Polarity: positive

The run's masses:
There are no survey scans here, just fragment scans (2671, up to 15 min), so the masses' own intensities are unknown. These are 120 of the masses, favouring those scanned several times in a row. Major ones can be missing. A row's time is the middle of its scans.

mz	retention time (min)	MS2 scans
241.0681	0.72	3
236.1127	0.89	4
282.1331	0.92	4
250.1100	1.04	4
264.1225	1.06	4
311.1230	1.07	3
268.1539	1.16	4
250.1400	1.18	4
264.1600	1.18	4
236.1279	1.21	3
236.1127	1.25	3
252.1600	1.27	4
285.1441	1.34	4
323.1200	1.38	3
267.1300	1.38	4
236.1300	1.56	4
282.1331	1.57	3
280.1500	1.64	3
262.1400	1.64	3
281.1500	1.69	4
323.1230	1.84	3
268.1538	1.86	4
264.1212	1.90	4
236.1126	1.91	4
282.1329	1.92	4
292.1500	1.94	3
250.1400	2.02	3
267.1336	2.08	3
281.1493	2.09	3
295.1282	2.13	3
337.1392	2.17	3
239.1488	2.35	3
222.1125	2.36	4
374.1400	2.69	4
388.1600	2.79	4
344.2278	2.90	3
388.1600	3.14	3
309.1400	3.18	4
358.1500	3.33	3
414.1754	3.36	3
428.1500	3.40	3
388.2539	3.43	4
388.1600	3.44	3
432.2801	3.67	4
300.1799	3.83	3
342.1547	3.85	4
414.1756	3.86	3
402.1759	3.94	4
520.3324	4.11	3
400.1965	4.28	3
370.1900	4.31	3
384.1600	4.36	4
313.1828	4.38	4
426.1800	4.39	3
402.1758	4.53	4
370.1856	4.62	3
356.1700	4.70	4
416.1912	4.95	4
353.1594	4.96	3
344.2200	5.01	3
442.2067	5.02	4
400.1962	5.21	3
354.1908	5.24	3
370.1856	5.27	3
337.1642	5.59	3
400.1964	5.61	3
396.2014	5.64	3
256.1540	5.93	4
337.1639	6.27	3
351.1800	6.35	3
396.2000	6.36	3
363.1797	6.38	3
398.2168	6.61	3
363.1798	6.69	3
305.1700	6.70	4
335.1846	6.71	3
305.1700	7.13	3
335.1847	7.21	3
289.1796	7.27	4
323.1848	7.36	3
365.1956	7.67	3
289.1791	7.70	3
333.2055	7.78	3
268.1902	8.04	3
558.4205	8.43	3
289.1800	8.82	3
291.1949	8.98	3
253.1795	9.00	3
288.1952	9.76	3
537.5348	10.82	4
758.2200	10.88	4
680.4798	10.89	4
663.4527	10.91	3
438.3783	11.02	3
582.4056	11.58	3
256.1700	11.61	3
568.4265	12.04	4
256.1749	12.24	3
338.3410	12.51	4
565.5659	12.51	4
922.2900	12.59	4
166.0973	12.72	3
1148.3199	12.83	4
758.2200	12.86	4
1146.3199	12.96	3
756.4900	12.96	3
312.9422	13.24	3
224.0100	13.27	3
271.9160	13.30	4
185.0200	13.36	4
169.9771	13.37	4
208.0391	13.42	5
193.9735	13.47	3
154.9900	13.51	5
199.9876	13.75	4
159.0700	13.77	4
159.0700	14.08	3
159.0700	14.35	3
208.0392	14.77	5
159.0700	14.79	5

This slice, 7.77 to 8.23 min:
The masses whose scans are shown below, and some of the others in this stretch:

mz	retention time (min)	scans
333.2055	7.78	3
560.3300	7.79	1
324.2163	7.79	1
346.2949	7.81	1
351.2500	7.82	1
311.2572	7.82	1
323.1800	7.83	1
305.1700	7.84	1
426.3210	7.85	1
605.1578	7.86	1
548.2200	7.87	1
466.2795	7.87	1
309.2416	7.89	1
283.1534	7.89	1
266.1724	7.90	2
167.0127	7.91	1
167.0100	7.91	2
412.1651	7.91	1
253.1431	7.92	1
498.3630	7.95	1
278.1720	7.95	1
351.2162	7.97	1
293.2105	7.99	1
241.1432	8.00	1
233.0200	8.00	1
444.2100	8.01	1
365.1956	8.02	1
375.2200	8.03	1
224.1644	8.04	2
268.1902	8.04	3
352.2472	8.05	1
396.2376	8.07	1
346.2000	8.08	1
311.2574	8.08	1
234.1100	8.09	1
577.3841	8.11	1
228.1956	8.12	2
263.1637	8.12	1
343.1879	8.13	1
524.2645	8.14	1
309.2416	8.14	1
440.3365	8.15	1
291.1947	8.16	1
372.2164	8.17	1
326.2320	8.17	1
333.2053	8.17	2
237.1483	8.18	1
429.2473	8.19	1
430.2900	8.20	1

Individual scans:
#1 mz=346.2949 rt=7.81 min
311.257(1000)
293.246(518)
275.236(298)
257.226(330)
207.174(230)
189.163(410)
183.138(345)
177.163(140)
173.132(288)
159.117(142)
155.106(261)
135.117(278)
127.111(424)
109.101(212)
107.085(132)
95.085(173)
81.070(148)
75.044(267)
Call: C19H40NO4+ fits the precursor's mass; [M+NH4]+ of C19H36O4. Structure not assigned.
Peak formulas, by exact mass:
311.257 = C19H35O3+ loss of H2O + NH3
293.246 = C19H33O2+ loss of 2 H2O + NH3
275.236 = C19H31O+
257.226 = C19H29+
189.163 = C14H21+
183.138 = C11H19O2+
177.163 = C13H21+
173.132 = C13H17+
155.106 = C9H15O2+
135.117 = C10H15+
127.111 = C8H15O+
109.101 = C8H13+
107.085 = C8H11+
95.085 = C7H11+
81.070 = C6H9+
75.044 = C3H7O2+

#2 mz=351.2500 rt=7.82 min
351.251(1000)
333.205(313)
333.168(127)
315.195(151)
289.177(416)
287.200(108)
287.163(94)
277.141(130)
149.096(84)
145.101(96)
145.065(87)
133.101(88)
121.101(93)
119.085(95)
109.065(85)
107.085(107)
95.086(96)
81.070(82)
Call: Appears at about the same time as scan 1, and the two masses fit one molecule, C19H36O4, as [M+NH4]+ there and [M+Na]+ here. From this scan alone: Small ions: 149.096 C10H13O+, 119.085 C9H11+, 109.065 C7H9O+, 107.085 C8H11+, 95.086 C7H11+, 81.070 C6H9+. No formula scored well. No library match.

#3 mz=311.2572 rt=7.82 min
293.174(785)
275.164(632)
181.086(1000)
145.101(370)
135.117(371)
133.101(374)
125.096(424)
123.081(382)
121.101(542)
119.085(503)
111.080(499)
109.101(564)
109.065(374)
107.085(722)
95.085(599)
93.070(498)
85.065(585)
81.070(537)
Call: Elutes with scan 1, and the two masses fit one molecule, C19H36O4, as [M+NH4]+ there and [M+H-H2O]+ here. The ion is then C19H35O3+.
Peak formulas, by exact mass:
135.117 = C10H15+
125.096 = C8H13O+
123.081 = C8H11O+
119.085 = C9H11+
111.080 = C7H11O+
109.101 = C8H13+
109.065 = C7H9O+
107.085 = C8H11+
95.085 = C7H11+
93.070 = C7H9+
85.065 = C5H9O+
81.070 = C6H9+

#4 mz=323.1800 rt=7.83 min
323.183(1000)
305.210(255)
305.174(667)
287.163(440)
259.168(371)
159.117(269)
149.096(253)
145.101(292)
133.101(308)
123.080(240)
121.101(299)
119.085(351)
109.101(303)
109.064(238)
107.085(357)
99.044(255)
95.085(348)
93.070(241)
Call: Small ions: 149.096 C10H13O+, 123.080 C8H11O+, 119.085 C9H11+, 109.101 C8H13+, 109.064 C7H9O+, 107.085 C8H11+, 99.044 C5H7O2+, 95.085 C7H11+, 93.070 C7H9+. No formula scored well. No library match.

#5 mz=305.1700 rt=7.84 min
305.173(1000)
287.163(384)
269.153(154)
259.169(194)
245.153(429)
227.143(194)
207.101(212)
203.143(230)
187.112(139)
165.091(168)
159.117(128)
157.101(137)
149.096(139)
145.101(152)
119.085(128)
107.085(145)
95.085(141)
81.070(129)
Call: Small ions: 119.085 C9H11+, 107.085 C8H11+, 95.085 C7H11+, 81.070 C6H9+. No formula scored well. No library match.

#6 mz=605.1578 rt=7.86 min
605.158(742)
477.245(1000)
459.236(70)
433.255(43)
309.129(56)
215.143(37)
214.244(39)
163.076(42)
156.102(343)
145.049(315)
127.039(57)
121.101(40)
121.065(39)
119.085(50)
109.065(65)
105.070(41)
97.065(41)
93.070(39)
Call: Small ions: 156.102 C8H14NO2+, 145.049 C6H9O4+, 127.039 C6H7O3+, 109.065 C7H9O+. No formula scored well. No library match.

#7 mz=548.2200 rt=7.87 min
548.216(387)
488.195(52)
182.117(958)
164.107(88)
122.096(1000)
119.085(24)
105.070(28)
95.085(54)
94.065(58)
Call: Small ions: 164.107 C10H14NO+, 122.096 C8H12N+, 95.085 C7H11+, 94.065 C6H8N+. No formula scored well. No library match.

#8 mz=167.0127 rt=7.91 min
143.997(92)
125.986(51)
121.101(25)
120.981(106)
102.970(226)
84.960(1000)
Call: Likely inorganic or metal-containing ion. (p = 0.80)

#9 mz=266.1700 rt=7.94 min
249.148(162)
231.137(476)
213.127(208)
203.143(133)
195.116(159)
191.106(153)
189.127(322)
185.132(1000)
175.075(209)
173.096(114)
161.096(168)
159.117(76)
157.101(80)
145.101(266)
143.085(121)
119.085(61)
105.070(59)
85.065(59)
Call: Small ions: 119.085 C9H11+, 105.070 C8H9+, 85.065 C5H9O+. No formula scored well. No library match.

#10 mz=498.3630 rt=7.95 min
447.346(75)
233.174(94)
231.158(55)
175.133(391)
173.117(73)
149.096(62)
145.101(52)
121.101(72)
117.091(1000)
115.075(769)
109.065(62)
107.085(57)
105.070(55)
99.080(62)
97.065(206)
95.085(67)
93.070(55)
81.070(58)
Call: Likely formula C24H48O9 ([M+NH4]+, ion C24H52NO9+). (p = 0.88).
Peak formulas, by exact mass:
233.174 = C12H25O4+
231.158 = C12H23O4+
175.133 = C9H19O3+
173.117 = C9H17O3+
149.096 = C10H13O+
117.091 = C6H13O2+
115.075 = C6H11O2+
109.065 = C7H9O+
107.085 = C8H11+
105.070 = C8H9+
99.080 = C6H11O+
97.065 = C6H9O+
95.085 = C7H11+
93.070 = C7H9+
81.070 = C6H9+

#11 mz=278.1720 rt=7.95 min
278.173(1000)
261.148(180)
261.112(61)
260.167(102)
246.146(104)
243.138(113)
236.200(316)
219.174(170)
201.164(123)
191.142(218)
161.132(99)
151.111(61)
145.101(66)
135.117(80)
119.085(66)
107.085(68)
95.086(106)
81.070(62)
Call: Mass differences fit CH4O to 246.146. Small ions: 151.111 C10H15O+, 135.117 C10H15+, 107.085 C8H11+, 95.086 C7H11+, 81.070 C6H9+. No formula scored well. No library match.

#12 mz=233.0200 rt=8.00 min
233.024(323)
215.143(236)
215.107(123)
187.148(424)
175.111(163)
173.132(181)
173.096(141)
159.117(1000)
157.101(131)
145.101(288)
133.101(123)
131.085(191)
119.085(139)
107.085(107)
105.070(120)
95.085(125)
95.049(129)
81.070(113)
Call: Small ions: 95.049 C6H7O+, 81.070 C6H9+. No formula scored well. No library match.

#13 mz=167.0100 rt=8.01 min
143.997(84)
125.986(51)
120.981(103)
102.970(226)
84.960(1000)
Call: Probably not a sample metabolite as such: calcium adduct ion, CaC3H8N2O2Na+. (p = 0.86)

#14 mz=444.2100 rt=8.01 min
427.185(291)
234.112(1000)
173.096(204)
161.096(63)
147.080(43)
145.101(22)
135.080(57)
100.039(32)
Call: [M+NH4]+ of C23H26N2O6, probably CC(C)(c1ccc(OCC2CNC(=O)O2)cc1)c1ccc(OCC2CNC(=O)O2)cc1. (p = 0.73). Likely class: Benzene and substituted derivatives.
Structure candidates for C23H26N2O6 [M+NH4]+, most likely first:
CC(C)(c1ccc(OCC2CNC(=O)O2)cc1)c1ccc(OCC2CNC(=O)O2)cc1: 73%
something else: 27%
Peak formulas, by exact mass:
427.185 = C23H27N2O6+ loss of NH3
234.112 = C13H16NO3+
173.096 = C12H13O+
161.096 = C11H13O+
147.080 = C10H11O+
135.080 = C9H11O+

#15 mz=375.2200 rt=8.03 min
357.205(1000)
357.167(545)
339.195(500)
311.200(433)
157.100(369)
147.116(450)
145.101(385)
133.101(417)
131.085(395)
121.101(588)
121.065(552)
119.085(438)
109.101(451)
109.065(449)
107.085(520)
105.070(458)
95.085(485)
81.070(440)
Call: Small ions: 147.116 C11H15+, 131.085 C10H11+, 121.065 C8H9O+, 119.085 C9H11+, 109.101 C8H13+, 109.065 C7H9O+, 107.085 C8H11+, 105.070 C8H9+, 95.085 C7H11+, 81.070 C6H9+. No formula scored well. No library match.

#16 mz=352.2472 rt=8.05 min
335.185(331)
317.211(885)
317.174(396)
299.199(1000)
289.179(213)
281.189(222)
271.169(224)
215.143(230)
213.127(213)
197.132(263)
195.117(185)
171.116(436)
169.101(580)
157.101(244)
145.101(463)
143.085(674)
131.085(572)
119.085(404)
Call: Mass differences fit H2O + NH3 to 317.211. Small ions: 143.085 C11H11+, 131.085 C10H11+, 119.085 C9H11+. Tentative formulas, best first: C20H34NO4+, score 0.37. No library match. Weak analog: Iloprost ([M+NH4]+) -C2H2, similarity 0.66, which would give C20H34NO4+.

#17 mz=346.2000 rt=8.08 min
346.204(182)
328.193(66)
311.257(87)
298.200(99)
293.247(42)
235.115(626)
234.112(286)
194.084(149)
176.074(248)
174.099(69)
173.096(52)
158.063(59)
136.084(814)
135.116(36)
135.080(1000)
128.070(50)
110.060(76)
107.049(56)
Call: Small ions: 135.080 C9H11O+, 128.070 C6H10NO2+, 110.060 C6H8NO+, 107.049 C7H7O+. No formula scored well. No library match.

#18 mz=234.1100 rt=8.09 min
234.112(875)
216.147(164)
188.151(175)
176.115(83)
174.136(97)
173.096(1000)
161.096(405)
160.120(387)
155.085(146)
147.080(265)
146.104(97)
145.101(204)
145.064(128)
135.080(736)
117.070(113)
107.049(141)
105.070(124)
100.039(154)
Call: Likely formula C13H15NO3 ([M+H]+, ion C13H16NO3+). (p = 0.82).
Peak formulas, by exact mass:
234.112 = C13H16NO3+ precursor
173.096 = C12H13O+ loss of CH3NO2
161.096 = C11H13O+ loss of C2H3NO2
155.085 = C12H11+ loss of CH5NO3
147.080 = C10H11O+ loss of C3H5NO2
145.064 = C10H9O+ loss of C3H7NO2
135.080 = C9H11O+ loss of C4H5NO2
117.070 = C9H9+
107.049 = C7H7O+
105.070 = C8H9+
100.039 = C4H6NO2+

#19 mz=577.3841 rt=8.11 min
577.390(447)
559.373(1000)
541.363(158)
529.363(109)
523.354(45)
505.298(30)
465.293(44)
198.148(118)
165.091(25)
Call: Best ion formula, uncertain: C32H53N2O7+. (p = 0.55).
Peak formulas, by exact mass:
577.390 = C32H53N2O7+ precursor
559.373 = C32H51N2O6+ loss of H2O
541.363 = C32H49N2O5+ loss of 2 H2O
529.363 = C31H49N2O5+ loss of CH4O2
198.148 = C11H20NO2+

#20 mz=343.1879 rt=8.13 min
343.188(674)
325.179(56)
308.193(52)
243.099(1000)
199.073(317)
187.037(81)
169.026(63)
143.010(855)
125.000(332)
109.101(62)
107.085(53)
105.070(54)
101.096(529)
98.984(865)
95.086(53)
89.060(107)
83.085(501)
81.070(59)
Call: Tentatively bis(2-butoxyethyl) 2-hydroxyethyl phosphate, CCCCOCCOP(=O)(OCCO)OCCOCCCC (C14H31O7P, [M+H]+). (p = 0.62). Likely class: Organic phosphoric acids and derivatives.
Structure candidates for C14H31O7P [M+H]+, most likely first:
bis(2-butoxyethyl) 2-hydroxyethyl phosphate, CCCCOCCOP(=O)(OCCO)OCCOCCCC: 62%
CCCCOCCOCCOP(=O)(O)OCCOCCCC (in silico): 5%
something else: 33%
Peak formulas, by exact mass:
343.188 = C14H32O7P+ precursor
243.099 = C8H20O6P+
199.073 = C6H16O5P+
187.037 = C4H12O6P+
169.026 = C4H10O5P+
143.010 = C2H8O5P+
125.000 = C2H6O4P+
109.101 = C8H13+
107.085 = C8H11+
105.070 = C8H9+
101.096 = C6H13O+
98.984 = H4O4P+
95.086 = C7H11+
89.060 = C4H9O2+
83.085 = C6H11+
81.070 = C6H9+

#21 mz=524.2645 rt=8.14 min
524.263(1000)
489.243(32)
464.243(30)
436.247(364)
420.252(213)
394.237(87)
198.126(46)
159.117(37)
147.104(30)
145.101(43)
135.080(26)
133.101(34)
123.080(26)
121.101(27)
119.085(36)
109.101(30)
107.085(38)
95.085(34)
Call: Small ions: 135.080 C9H11O+, 123.080 C8H11O+, 119.085 C9H11+, 109.101 C8H13+, 107.085 C8H11+, 95.085 C7H11+. Tentative formulas, best first: C30H38NO7+, score 0.49. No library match.

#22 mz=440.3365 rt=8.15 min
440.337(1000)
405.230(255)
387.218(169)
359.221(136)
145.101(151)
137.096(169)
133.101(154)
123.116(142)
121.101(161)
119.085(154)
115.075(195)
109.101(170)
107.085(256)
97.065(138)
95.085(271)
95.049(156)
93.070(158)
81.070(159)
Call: Best ion formula, uncertain: C25H46NO5+. (p = 0.72).
Peak formulas, by exact mass:
440.337 = C25H46NO5+ precursor
137.096 = C9H13O+
123.116 = C9H15+
119.085 = C9H11+
115.075 = C6H11O2+
109.101 = C8H13+
107.085 = C8H11+
97.065 = C6H9O+
95.085 = C7H11+
95.049 = C6H7O+
93.070 = C7H9+
81.070 = C6H9+

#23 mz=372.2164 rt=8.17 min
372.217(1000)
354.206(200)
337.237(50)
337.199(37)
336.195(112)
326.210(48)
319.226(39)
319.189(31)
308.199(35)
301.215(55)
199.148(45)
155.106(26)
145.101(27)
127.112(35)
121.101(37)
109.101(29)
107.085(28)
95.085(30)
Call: Ion formula C22H30NO4+; adduct and structure open. (p = 1.00).
Peak formulas, by exact mass:
372.217 = C22H30NO4+ precursor
354.206 = C22H28NO3+ loss of H2O
336.195 = C22H26NO2+ loss of 2 H2O
326.210 = C21H28NO2+ loss of CH2O2
319.189 = C19H27O4+ loss of C3H3N
308.199 = C21H26NO+ loss of CH2O2 + H2O
301.215 = C20H29O2+ loss of C2HNO2
199.148 = C15H19+
155.106 = C9H15O2+
127.112 = C8H15O+
109.101 = C8H13+
107.085 = C8H11+
95.085 = C7H11+

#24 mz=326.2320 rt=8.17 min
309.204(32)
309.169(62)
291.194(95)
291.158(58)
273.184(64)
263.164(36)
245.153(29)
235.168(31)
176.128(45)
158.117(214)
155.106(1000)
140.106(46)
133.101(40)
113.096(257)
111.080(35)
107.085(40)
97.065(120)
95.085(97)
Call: Ion formula C18H32NO4+; adduct and structure open. (p = 0.99).
Peak formulas, by exact mass:
291.194 = C18H27O3+ loss of H2O + NH3
273.184 = C18H25O2+ loss of 2 H2O + NH3
176.128 = C8H18NO3+
158.117 = C8H16NO2+
155.106 = C9H15O2+
113.096 = C7H13O+
107.085 = C8H11+
97.065 = C6H9O+
95.085 = C7H11+

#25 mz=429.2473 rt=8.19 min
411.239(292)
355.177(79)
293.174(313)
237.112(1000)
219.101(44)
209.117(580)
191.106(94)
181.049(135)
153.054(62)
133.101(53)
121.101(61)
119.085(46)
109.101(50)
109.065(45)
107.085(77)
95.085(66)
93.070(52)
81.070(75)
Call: Ion formula C22H37O8+; adduct and structure open. (p = 0.97).
Peak formulas, by exact mass:
293.174 = C17H25O4+
237.112 = C13H17O4+
219.101 = C13H15O3+
209.117 = C12H17O3+
191.106 = C12H15O2+
181.049 = C9H9O4+
153.054 = C8H9O3+
119.085 = C9H11+
109.101 = C8H13+
109.065 = C7H9O+
107.085 = C8H11+
95.085 = C7H11+
93.070 = C7H9+
81.070 = C6H9+

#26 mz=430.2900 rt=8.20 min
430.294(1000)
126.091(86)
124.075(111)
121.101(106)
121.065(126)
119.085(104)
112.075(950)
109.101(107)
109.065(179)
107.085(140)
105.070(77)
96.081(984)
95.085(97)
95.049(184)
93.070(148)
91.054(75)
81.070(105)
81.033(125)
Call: Small ions: 126.091 C7H12NO+, 124.075 C7H10NO+, 121.065 C8H9O+, 119.085 C9H11+, 112.075 C6H10NO+, 109.101 C8H13+, 109.065 C7H9O+, 107.085 C8H11+, 105.070 C8H9+, 96.081 C6H10N+, 95.085 C7H11+, 95.049 C6H7O+, 93.070 C7H9+, 91.054 C7H7+, 81.070 C6H9+, 81.033 C5H5O+. Tentative formulas, best first: C21H40N3O6+, score 0.33. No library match.

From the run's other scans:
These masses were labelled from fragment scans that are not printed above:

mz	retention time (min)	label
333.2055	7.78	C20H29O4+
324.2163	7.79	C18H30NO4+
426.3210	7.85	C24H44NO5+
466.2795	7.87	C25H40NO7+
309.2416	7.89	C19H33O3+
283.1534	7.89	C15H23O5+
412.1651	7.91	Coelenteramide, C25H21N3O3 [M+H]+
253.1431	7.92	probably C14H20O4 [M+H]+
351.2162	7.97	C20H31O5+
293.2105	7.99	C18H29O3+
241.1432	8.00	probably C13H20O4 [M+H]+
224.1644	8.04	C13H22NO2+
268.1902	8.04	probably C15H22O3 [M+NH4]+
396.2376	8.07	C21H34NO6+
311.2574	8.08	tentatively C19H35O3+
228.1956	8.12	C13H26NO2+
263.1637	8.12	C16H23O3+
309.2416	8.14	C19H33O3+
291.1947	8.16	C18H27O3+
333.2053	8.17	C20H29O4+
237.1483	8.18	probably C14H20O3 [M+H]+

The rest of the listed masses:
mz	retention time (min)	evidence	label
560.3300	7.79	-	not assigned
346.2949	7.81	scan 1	probably C19H36O4 [M+NH4]+
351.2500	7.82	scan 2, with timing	probably [M+Na]+ of the molecule that gives 346.2949 (C19H36O4)
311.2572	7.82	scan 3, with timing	probably [M+H-H2O]+ of the molecule that gives 346.2949 (C19H36O4)
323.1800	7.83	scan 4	not assigned
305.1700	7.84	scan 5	not assigned
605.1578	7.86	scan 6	not assigned
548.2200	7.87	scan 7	not assigned
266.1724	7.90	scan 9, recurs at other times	not assigned (perhaps background, or a peak's tail)
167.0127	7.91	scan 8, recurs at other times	probably an inorganic or metal-containing ion (perhaps background, or a peak's tail)
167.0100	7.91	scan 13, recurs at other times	probably a calcium adduct ion (perhaps background, or a peak's tail)
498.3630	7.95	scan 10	probably C24H48O9 [M+NH4]+
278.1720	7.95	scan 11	not assigned
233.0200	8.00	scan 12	not assigned
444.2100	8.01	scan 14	likely CC(C)(c1ccc(OCC2CNC(=O)O2)cc1)c1ccc(OCC2CNC(=O)O2)cc1, C23H26N2O6 [M+NH4]+, usually a lab contaminant
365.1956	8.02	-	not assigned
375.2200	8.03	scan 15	not assigned
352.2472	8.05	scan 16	not assigned
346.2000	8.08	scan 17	not assigned
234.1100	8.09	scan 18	probably C13H15NO3 [M+H]+
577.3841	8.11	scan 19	tentatively C32H53N2O7+
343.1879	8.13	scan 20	tentatively bis(2-butoxyethyl) 2-hydroxyethyl phosphate, C14H31O7P [M+H]+, usually a lab contaminant
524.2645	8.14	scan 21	not assigned
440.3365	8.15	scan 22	tentatively C25H46NO5+
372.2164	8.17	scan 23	C22H30NO4+
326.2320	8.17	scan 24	C18H32NO4+
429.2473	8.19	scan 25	C22H37O8+
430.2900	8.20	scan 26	not assigned

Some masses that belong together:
- At 7.81 min, 3 masses probably come from one molecule, C19H36O4: 346.2949 [M+NH4]+, 351.2500 [M+Na]+ and 311.2572 [M+H-H2O]+.